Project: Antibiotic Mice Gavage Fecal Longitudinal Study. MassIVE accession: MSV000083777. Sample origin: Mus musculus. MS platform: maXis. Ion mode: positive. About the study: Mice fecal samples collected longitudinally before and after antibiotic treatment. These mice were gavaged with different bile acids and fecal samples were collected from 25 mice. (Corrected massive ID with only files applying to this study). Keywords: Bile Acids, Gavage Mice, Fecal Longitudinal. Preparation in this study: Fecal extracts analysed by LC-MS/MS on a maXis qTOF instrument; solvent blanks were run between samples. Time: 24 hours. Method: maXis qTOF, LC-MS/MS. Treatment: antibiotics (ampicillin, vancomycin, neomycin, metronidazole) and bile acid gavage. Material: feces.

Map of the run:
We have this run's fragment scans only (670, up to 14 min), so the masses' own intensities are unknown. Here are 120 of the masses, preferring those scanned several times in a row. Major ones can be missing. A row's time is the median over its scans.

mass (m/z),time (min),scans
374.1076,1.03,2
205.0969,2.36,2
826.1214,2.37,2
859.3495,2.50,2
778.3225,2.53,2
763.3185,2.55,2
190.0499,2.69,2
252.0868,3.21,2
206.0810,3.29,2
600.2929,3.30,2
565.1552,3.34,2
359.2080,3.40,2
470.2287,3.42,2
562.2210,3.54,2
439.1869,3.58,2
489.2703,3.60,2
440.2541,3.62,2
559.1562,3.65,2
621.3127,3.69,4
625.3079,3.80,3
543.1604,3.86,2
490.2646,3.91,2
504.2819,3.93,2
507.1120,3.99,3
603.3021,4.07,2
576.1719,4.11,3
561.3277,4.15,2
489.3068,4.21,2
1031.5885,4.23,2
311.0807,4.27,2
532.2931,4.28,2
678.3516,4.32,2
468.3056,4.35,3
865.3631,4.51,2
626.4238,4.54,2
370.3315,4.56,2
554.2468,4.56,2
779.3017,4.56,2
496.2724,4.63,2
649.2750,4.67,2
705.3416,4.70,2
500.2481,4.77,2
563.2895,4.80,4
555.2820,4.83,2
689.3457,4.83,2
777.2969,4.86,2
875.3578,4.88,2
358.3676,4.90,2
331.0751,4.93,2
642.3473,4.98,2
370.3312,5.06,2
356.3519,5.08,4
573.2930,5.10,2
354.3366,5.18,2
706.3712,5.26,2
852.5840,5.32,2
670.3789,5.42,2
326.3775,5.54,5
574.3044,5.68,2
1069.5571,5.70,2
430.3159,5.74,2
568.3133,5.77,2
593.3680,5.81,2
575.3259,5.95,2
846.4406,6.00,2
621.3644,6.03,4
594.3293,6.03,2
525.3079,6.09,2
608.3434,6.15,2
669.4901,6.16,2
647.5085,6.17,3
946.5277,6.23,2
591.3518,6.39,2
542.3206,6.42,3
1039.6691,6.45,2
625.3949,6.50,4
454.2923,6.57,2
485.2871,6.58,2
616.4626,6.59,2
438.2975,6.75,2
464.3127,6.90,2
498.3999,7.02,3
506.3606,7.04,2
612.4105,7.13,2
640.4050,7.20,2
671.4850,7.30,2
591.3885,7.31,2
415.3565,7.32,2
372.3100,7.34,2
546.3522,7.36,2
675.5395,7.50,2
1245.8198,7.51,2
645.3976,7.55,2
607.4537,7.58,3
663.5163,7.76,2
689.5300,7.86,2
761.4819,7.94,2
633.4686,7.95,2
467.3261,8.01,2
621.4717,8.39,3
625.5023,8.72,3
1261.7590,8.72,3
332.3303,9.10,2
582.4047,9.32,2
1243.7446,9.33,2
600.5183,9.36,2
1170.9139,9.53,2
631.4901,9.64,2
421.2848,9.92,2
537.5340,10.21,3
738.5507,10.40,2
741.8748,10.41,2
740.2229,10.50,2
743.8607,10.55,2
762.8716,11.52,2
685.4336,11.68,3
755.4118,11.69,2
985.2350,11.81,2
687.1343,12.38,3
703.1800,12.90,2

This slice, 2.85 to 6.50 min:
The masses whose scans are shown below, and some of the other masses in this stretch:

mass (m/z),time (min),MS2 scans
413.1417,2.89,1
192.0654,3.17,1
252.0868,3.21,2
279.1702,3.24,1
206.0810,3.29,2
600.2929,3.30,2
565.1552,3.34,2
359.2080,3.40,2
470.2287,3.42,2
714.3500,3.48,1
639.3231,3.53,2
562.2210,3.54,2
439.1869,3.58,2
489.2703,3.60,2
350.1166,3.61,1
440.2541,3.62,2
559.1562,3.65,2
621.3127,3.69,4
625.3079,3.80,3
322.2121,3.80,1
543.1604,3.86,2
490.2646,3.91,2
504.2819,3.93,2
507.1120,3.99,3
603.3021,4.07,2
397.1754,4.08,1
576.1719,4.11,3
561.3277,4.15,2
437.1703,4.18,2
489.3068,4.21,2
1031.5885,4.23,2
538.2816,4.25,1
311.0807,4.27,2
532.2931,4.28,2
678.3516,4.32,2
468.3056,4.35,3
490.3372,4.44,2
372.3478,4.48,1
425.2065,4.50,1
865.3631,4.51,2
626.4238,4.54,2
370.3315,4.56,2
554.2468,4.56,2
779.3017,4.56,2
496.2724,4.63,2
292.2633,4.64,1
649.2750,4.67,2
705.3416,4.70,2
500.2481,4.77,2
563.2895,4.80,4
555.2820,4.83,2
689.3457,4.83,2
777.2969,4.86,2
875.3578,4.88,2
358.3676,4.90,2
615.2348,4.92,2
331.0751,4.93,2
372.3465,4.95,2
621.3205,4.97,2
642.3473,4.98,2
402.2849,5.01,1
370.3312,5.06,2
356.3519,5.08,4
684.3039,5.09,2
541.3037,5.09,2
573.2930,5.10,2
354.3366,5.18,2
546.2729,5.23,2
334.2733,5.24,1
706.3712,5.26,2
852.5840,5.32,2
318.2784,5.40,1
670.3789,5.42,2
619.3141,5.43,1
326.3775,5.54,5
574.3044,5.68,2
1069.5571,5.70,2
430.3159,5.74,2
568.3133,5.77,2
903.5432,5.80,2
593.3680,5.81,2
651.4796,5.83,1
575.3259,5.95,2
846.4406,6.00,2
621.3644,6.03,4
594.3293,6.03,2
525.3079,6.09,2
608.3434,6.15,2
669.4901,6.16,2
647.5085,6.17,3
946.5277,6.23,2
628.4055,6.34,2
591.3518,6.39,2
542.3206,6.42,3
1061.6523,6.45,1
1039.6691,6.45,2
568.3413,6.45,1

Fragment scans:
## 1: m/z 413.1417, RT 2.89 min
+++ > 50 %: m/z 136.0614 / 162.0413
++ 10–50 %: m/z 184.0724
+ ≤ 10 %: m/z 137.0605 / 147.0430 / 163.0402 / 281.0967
C15H20N6O8, [M+H]+: N6-Threonylcarbamoyladenosine or an isomer (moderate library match). CC(O)C(NC(=O)Nc1ncnc2c1ncn2C1OC(CO)C(O)C1O)C(=O)O.
Fragment ions: 281.0967: C9H17N2O8+ | 162.0413: C6H4N5O+ | 136.0614: C5H6N5+

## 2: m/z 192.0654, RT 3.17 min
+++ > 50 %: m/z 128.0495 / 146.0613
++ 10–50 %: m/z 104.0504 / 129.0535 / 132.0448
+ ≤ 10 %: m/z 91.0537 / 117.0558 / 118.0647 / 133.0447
Ion formula C10H10NO3+; adduct and structure open. Another ion of the same compound would help confirm this. (p = 0.98).
Fragment ions: 132.0448: C8H6NO+ loss of C2H4O2 | 128.0495: C9H6N+ loss of CH2O2 + H2O | 118.0647: C8H8N+ loss of C2H2O3 | 91.0537: C7H7+

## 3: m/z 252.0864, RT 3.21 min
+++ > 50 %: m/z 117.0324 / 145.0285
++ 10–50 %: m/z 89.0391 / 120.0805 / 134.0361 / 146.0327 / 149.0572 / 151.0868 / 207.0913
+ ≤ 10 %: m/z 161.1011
Ion C12H14NO5+, likely [M+H]+ of C12H13NO5; structure open. (p = 0.95).
Possible structures for C12H13NO5 [M+H]+ (probability): N-feruloylglycine, COc1cc(C=CC(=O)NCC(=O)O)ccc1O: 39% | something else: 61%
Fragment ions: 145.0285: C9H5O2+ | 134.0361: C8H6O2+• | 120.0805: C8H10N+ | 117.0324: C8H5O+ | 89.0391: C7H5+

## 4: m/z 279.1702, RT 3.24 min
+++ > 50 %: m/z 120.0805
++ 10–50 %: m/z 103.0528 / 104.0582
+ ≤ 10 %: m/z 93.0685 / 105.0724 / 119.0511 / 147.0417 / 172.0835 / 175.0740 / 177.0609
Ion C15H23N2O3+, likely [M+H]+ of C15H22N2O3; structure open. (p = 0.94).
Fragment ions: 175.0740: C11H11O2+ | 120.0805: C8H10N+

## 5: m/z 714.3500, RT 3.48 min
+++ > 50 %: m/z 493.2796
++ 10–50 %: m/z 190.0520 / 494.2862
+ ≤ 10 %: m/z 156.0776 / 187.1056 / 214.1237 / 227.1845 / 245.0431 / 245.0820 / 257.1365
Formula C37H44FN9O5 ([M+H]+), rings plus double bonds: 20. No structure assigned.
Fragment ions: 257.1365: C6H18FN6O4+ | 214.1237: C11H17FNO2+ | 190.0520: C8H5FN5+ | 156.0776: C3H11FN3O3+

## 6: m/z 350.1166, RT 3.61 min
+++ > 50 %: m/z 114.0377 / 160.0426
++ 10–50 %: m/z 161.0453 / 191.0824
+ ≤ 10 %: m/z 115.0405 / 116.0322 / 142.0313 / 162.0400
Ion C16H20N3O4S+, likely [M+H]+ of C16H19N3O4S; structure open. (p = 0.97).
Fragment ions: 160.0426: C6H10NO2S+ | 142.0313: C6H8NOS+ | 114.0377: C5H8NS+

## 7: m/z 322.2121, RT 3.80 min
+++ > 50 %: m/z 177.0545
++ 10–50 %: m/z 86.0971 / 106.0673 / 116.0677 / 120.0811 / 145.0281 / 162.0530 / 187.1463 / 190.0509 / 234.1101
Ion C17H28N3O3+, likely [M+H]+ of C17H27N3O3; structure open.

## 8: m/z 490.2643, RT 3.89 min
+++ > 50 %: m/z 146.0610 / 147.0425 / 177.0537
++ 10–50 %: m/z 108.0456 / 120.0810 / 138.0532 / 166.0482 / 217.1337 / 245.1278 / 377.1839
Ion C24H36N5O6+, likely [M+H]+ of C24H35N5O6; structure open. (p = 0.92).
Fragment ions: 245.1278: C14H17N2O2+ | 217.1337: C13H17N2O+ | 177.0537: C10H9O3+ | 166.0482: C6H6N4O2+• | 147.0425: C7H5N3O+• | 138.0532: C5H6N4O+• | 120.0810: C8H10N+

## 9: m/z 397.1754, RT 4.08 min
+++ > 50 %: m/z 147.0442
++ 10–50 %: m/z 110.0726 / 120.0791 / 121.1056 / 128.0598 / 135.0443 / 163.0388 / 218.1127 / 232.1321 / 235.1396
Ion C22H25N2O5+, likely [M+H]+ of C22H24N2O5; structure open. (p = 0.93).
Possible structures for C22H24N2O5 [M+H]+ (probability): O=C(C=Cc1ccc(O)cc1)NCCCCNC(=O)C=Cc1ccc(O)c(O)c1: 39% | something else: 61%
Fragment ions: 232.1321: C14H18NO2+ | 163.0388: C9H7O3+ | 147.0442: C9H7O2+ | 135.0443: C8H7O2+

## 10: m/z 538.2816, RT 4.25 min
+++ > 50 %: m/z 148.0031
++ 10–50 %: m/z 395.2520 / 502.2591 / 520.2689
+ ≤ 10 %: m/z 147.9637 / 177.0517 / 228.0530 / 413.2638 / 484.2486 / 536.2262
Ion C26H45NNaO7S+, likely [M+Na]+ of C26H45NO7S; structure open. (p = 0.95). Likely class: Steroids and steroid derivatives.
Possible structures for C26H45NO7S [M+Na]+ (probability): CC(CCC(=O)NCCS(=O)(=O)O)C1CCC2C3C(O)CC4CC(O)CCC4(C)C3(O)CCC12C: 6% | CC(CCC(=O)NCCS(=O)(=O)O)C1CCC2(O)C3C(O)CC4CC(O)CCC4(C)C3CCC12C: 4% | CC(CCC(=O)NCCS(=O)(=O)O)C1CCC2C3C(O)CC4CC(O)CCC4(C)C3C(O)CC12C: 4% | taurohyocholic acid, CC(CCC(=O)NCCS(=O)(=O)O)C1CCC2C3C(O)C(O)C4CC(O)CCC4(C)C3CCC12C: 4% | something else: 82%
Fragment ions: 520.2689: C26H43NNaO6S+ loss of H2O | 413.2638: C24H38NaO4+ | 228.0530: C6H14NO6S+ | 177.0517: C8H10NaO3+

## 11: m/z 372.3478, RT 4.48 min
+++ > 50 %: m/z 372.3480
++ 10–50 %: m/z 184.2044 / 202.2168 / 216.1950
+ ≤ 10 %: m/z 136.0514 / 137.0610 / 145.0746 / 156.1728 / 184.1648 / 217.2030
Ion formula probably C22H46NO3+.

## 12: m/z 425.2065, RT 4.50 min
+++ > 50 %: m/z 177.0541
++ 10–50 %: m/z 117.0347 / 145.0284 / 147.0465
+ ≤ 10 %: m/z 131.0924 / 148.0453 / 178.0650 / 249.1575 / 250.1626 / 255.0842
Ion C24H29N2O5+, likely [M+H]+ of C24H28N2O5; structure open. (p = 0.94).
Fragment ions: 178.0650: C13H8N+ | 177.0541: C10H9O3+ | 145.0284: C9H5O2+

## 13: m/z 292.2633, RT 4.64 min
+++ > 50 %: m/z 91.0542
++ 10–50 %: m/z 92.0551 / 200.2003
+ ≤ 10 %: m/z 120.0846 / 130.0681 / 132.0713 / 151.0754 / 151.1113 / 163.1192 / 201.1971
Ion C19H34NO+, likely [M+H]+ of C19H33NO; structure open. (p = 0.84).
Fragment ions: 200.2003: C12H26NO+ loss of C7H8 | 151.1113: C10H15O+ | 91.0542: C7H7+

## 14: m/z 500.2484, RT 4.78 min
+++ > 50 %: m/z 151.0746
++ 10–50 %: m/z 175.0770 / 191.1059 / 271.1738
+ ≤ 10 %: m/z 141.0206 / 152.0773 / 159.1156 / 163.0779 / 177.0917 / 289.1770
Ion formula probably C24H38NO10+. This scan alone may not settle the call. (p = 0.72).
Fragment ions: 191.1059: C12H15O2+ | 159.1156: C12H15+ | 151.0746: C9H11O2+

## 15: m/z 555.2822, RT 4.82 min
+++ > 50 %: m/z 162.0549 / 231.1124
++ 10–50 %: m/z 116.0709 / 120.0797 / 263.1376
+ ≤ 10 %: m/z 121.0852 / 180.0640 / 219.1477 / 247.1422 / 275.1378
Ion C29H39N4O7+, likely [M+H]+ of C29H38N4O7; structure open. (p = 0.83).
Possible structures for C29H38N4O7 [M+H]+ (probability): CC(C)CC(N)C(=O)NC(C(=O)NC(Cc1ccccc1)C(=O)N1CCCC1C(=O)O)C(O)c1ccc(O)cc1 (in silico): 14% | CC(C)CC(NC(=O)C(N)C(O)c1ccc(O)cc1)C(=O)NC(Cc1ccccc1)C(=O)N1CCCC1C(=O)O (in silico): 3% | something else: 83%
Fragment ions: 275.1378: C15H19N2O3+ | 263.1376: C14H19N2O3+ | 231.1124: C13H15N2O2+ | 219.1477: C13H19N2O+ | 162.0549: C9H8NO2+ | 120.0797: C8H10N+ | 116.0709: C5H10NO2+

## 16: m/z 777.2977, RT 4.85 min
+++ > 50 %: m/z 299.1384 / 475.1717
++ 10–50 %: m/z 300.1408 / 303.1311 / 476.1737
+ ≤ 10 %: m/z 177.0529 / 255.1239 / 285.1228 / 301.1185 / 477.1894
Ion C39H45N4O13+, likely [M+H]+ of C39H44N4O13; structure open. (p = 0.71).
Fragment ions: 475.1717: C23H27N2O9+ | 303.1311: C13H21NO7+• | 301.1185: C16H17N2O4+ | 299.1384: C17H19N2O3+ | 285.1228: C16H17N2O3+ | 255.1239: C14H15N4O+

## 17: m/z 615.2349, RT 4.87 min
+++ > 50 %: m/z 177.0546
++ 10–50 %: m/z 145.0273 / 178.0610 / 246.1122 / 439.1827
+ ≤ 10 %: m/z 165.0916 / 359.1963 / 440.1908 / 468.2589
Ion formula probably C34H35N2O9+. (p = 0.66).
Fragment ions: 359.1963: C20H27N2O4+ | 246.1122: C14H16NO3+ | 177.0546: C10H9O3+ | 165.0916: C10H13O2+ | 145.0273: C9H5O2+

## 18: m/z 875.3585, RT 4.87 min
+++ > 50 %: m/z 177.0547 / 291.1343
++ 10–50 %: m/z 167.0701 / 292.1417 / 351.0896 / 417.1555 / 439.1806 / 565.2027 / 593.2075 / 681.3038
Ion formula probably C46H55N2O15+. (p = 0.53).
Fragment ions: 681.3038: C41H45O9+ | 593.2075: C28H35NO13+• | 565.2027: C26H33N2O12+ | 292.1417: C15H20N2O4+• | 291.1343: C15H19N2O4+ | 177.0547: C10H9O3+ | 167.0701: C9H11O3+

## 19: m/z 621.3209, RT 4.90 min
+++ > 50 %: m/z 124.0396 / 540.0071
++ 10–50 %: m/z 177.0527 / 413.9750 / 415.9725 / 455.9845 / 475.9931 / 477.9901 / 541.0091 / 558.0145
Ion formula probably C29H45N6O9+. This scan alone may not settle the call. Much of the strong signal is not assigned to this ion.

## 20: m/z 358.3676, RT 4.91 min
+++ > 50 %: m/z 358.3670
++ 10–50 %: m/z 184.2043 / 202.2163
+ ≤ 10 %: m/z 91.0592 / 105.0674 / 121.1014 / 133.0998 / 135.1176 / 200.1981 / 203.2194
Ion C22H48NO2+, likely [M]+ of C22H48NO2; structure open. This scan alone may not settle the call. (p = 0.83).
Possible structures for C22H48NO2 [M]+ (probability): C[N+](C)(CCCCCCCCCCO)CCCCCCCCCCO (in silico): 17% | something else: 83%
Fragment ions: 358.3670: C22H48NO2+ (precursor) | 202.2163: C12H28NO+ | 121.1014: C9H13+

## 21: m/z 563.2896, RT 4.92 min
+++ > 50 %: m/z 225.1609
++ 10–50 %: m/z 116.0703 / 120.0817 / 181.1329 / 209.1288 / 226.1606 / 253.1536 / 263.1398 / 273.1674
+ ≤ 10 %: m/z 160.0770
Small ions: 116.0703 C5H10NO2+. Formula: undetermined. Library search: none.

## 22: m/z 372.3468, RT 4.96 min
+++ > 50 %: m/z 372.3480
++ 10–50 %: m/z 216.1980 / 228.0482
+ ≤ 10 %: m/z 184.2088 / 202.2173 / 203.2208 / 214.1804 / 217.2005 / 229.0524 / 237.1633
Ion formula probably C22H46NO3+. This scan alone may not settle the call.

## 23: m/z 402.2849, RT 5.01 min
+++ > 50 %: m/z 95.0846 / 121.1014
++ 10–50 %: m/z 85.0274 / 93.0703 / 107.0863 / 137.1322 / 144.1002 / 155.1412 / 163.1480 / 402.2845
Ion formula C21H40NO6+; adduct and structure open. (p = 0.96).
Fragment ions: 402.2845: C21H40NO6+ (precursor) | 163.1480: C12H19+ | 137.1322: C10H17+ | 121.1014: C9H13+ | 107.0863: C8H11+ | 95.0846: C7H11+ | 93.0703: C7H9+ | 85.0274: C4H5O2+

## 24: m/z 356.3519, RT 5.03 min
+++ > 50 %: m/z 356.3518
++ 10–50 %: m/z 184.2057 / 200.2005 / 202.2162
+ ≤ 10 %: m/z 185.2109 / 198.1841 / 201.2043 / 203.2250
Ion formula C22H46NO2+; adduct and structure open. (p = 0.98).
Fragment ions: 356.3518: C22H46NO2+ (precursor) | 202.2162: C12H28NO+ | 200.2005: C12H26NO+ | 198.1841: C12H24NO+ | 184.2057: C12H26N+

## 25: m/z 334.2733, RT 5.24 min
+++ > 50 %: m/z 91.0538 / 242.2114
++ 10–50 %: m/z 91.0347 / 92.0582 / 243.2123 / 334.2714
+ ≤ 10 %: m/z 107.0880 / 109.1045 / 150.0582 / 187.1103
Small ions: 91.0538 C7H7+. Ranked ion formulas (unconfirmed): C21H36NO2+, score 0.26. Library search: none.

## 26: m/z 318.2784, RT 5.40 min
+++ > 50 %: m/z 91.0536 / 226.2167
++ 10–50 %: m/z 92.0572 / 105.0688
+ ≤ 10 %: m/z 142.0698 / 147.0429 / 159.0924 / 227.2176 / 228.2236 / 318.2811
Small ions: 91.0536 C7H7+. Ranked ion formulas (unconfirmed): C21H36NO+, score 0.49. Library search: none.

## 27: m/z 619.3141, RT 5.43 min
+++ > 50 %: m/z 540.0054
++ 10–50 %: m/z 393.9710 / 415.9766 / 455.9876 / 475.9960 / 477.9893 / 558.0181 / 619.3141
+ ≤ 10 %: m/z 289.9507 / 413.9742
Formula: undetermined. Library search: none.

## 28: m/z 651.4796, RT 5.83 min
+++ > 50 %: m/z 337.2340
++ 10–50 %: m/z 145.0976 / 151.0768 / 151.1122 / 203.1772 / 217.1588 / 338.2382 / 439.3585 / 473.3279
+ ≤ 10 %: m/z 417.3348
Small ions: 151.1122 C10H15O+. Formula: undetermined. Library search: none.

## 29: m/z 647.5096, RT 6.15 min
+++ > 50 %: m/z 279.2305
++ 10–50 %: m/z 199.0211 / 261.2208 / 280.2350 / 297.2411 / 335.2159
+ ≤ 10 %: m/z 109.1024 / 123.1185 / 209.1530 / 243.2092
Ion formula probably C36H71O9+. (p = 0.57).
Fragment ions: 297.2411: C18H33O3+ | 279.2305: C18H31O2+ | 261.2208: C18H29O+ | 243.2092: C18H27+ | 209.1530: C13H21O2+

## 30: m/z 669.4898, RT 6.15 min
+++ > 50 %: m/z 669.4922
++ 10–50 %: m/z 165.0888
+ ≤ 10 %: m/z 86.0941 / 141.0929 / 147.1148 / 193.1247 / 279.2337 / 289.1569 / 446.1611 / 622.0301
Ion formula probably C36H70NaO9+. Another ion of the same compound would help confirm this.

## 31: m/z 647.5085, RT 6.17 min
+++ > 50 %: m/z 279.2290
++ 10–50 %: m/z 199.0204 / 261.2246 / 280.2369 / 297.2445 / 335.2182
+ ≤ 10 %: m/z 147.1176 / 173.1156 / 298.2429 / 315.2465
Ion formula probably C36H71O9+. This scan alone may not settle the call. Much of the strong signal is not assigned to this ion.

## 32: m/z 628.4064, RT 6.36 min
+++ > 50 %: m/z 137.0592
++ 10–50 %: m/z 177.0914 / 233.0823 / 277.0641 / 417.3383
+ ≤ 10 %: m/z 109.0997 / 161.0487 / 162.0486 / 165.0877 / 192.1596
Ion formula probably C33H58NO10+. Another ion of the same compound would help confirm this. (p = 0.80).
Fragment ions: 417.3383: C30H43N+• | 233.0823: C16H11NO+• | 192.1596: C9H22NO3+ | 177.0914: C11H13O2+ | 137.0592: C8H9O2+

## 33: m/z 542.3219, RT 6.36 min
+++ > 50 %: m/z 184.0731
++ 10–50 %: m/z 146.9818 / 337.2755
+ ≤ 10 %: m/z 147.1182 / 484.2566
Ion formula probably C26H50NNaO7P+. (p = 0.87).
Fragment ions: 337.2755: C24H35N+• | 146.9818: C2H5NaO4P+

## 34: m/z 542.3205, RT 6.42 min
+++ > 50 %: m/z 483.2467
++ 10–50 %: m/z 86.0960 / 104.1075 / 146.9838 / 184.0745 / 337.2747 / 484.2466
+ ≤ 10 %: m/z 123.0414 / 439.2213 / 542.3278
Ion C26H50NNaO7P+, likely [M+Na]+ of C26H50NO7P; structure open. (p = 0.95). Likely class: Glycerophospholipids.
Fragment ions: 483.2467: C23H41NaO7P+ loss of C3H9N | 439.2213: C21H37NaO6P+ | 337.2747: C21H37O3+ | 146.9838: C4H4O4P+ | 123.0414: C5H8NaO2+ | 104.1075: C5H14NO+ | 86.0960: C5H12N+

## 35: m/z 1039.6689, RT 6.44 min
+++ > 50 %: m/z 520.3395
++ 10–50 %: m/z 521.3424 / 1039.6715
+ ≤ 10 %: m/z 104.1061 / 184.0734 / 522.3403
Appears at about the same time as scan 34, and together they fit one molecule, C26H50NO7P, as [M+Na]+ there and [2M+H]+ here. So this ion is probably C52H101N2O14P2+.

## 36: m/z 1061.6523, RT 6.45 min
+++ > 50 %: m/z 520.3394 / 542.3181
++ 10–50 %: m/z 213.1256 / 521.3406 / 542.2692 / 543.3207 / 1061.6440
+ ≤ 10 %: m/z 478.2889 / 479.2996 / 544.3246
Comes out with scan 34, and the two masses fit one molecule, C26H50NO7P, as [M+Na]+ there and [2M+Na]+ here. That would make the ion C52H100N2NaO14P2+.

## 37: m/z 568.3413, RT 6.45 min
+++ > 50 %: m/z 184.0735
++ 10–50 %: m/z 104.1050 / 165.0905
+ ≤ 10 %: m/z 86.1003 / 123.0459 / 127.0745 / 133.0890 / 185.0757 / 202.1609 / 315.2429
Tentatively the lipid LPC 22:6 (C30H50NO7P, [M+H]+). This scan alone may not settle the call. (p = 0.54).
Fragment ions: 184.0735: C5H15NO4P+ | 165.0905: C10H13O2+ | 127.0745: C7H11O2+

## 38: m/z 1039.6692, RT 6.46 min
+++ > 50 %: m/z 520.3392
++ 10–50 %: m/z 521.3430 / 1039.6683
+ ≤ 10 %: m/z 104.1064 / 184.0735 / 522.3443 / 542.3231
Elutes with scan 34, and the two masses fit one molecule, C26H50NO7P, as [M+Na]+ there and [2M+H]+ here. The ion is then C52H101N2O14P2+.

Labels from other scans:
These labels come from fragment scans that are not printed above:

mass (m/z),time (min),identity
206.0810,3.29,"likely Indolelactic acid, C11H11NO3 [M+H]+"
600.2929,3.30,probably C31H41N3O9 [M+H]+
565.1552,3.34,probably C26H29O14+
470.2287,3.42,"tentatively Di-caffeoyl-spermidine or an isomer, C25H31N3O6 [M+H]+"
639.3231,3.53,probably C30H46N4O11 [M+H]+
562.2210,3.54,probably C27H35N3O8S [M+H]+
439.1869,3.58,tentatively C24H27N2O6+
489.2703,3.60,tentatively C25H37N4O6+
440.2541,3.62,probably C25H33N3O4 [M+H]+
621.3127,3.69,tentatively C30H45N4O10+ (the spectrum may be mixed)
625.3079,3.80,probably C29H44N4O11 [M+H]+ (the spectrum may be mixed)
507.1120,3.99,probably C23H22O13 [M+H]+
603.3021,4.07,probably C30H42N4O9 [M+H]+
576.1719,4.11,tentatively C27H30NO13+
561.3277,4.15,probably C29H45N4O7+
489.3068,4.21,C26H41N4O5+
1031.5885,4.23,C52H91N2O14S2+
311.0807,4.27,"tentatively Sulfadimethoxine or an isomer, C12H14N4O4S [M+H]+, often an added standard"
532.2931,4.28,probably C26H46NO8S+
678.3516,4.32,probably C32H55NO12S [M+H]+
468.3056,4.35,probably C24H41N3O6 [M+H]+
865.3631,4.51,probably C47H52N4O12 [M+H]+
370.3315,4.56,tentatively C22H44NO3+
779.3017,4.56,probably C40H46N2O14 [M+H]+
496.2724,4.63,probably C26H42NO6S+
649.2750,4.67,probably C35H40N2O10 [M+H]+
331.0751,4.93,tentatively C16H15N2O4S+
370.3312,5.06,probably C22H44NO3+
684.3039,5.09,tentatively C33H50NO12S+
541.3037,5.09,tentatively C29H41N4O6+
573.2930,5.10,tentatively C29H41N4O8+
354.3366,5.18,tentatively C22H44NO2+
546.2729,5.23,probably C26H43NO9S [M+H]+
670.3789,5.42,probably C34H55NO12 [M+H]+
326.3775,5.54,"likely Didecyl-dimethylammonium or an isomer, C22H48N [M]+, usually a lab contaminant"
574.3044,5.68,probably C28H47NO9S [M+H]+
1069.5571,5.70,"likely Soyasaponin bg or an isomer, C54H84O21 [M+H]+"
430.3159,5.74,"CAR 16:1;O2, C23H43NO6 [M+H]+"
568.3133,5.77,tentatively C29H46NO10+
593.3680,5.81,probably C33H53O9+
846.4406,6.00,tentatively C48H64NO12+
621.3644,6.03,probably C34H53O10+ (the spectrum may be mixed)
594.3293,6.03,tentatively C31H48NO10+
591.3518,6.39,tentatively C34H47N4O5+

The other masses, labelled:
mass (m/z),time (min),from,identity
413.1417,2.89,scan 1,"tentatively N6-Threonylcarbamoyladenosine or an isomer, C15H20N6O8 [M+H]+"
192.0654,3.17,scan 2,probably C10H10NO3+
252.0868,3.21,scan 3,probably C12H13NO5 [M+H]+
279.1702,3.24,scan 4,probably C15H22N2O3 [M+H]+
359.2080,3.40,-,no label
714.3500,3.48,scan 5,probably C37H44FN9O5 [M+H]+
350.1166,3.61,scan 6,probably C16H19N3O4S [M+H]+
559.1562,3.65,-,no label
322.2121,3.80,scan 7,probably C17H27N3O3 [M+H]+
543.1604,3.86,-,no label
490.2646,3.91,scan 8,probably C24H35N5O6 [M+H]+
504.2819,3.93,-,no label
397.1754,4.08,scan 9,probably C22H24N2O5 [M+H]+
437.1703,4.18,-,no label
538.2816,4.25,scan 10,probably C26H45NO7S [M+Na]+
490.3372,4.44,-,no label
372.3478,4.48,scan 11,tentatively C22H46NO3+
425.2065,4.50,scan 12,probably C24H28N2O5 [M+H]+
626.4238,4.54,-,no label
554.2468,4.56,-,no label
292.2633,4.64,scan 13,probably C19H33NO [M+H]+
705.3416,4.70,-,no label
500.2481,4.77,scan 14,tentatively C24H38NO10+
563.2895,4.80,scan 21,no label
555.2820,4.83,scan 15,probably C29H38N4O7 [M+H]+
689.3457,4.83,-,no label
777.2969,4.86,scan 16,probably C39H44N4O13 [M+H]+
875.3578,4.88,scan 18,tentatively C46H55N2O15+
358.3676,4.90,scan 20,probably C22H48NO2 [M]+
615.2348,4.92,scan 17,tentatively C34H35N2O9+
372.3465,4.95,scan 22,tentatively C22H46NO3+
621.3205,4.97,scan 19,tentatively C29H45N6O9+ (the spectrum may be mixed)
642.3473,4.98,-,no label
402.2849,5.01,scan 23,C21H40NO6+
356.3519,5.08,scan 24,C22H46NO2+
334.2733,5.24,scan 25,no label
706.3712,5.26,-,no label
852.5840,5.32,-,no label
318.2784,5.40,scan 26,no label
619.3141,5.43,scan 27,no label
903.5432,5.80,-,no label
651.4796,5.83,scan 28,no label
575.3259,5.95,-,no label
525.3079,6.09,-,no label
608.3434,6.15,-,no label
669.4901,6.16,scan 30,tentatively C36H70NaO9+
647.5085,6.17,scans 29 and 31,tentatively C36H71O9+
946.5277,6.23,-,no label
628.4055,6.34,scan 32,tentatively C33H58NO10+
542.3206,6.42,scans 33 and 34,probably C26H50NO7P [M+Na]+
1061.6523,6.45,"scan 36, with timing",probably [2M+Na]+ of the molecule that gives 542.3206 (C26H50NO7P)
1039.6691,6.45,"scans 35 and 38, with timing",probably [2M+H]+ of the molecule that gives 542.3206 (C26H50NO7P)
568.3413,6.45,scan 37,"tentatively LPC 22:6, C30H50NO7P [M+H]+"

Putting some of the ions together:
- At 6.42 min, 3 masses probably come from one molecule, C26H50NO7P: 542.3206 [M+Na]+, 1039.6691 [2M+H]+ and 1061.6523 [2M+Na]+.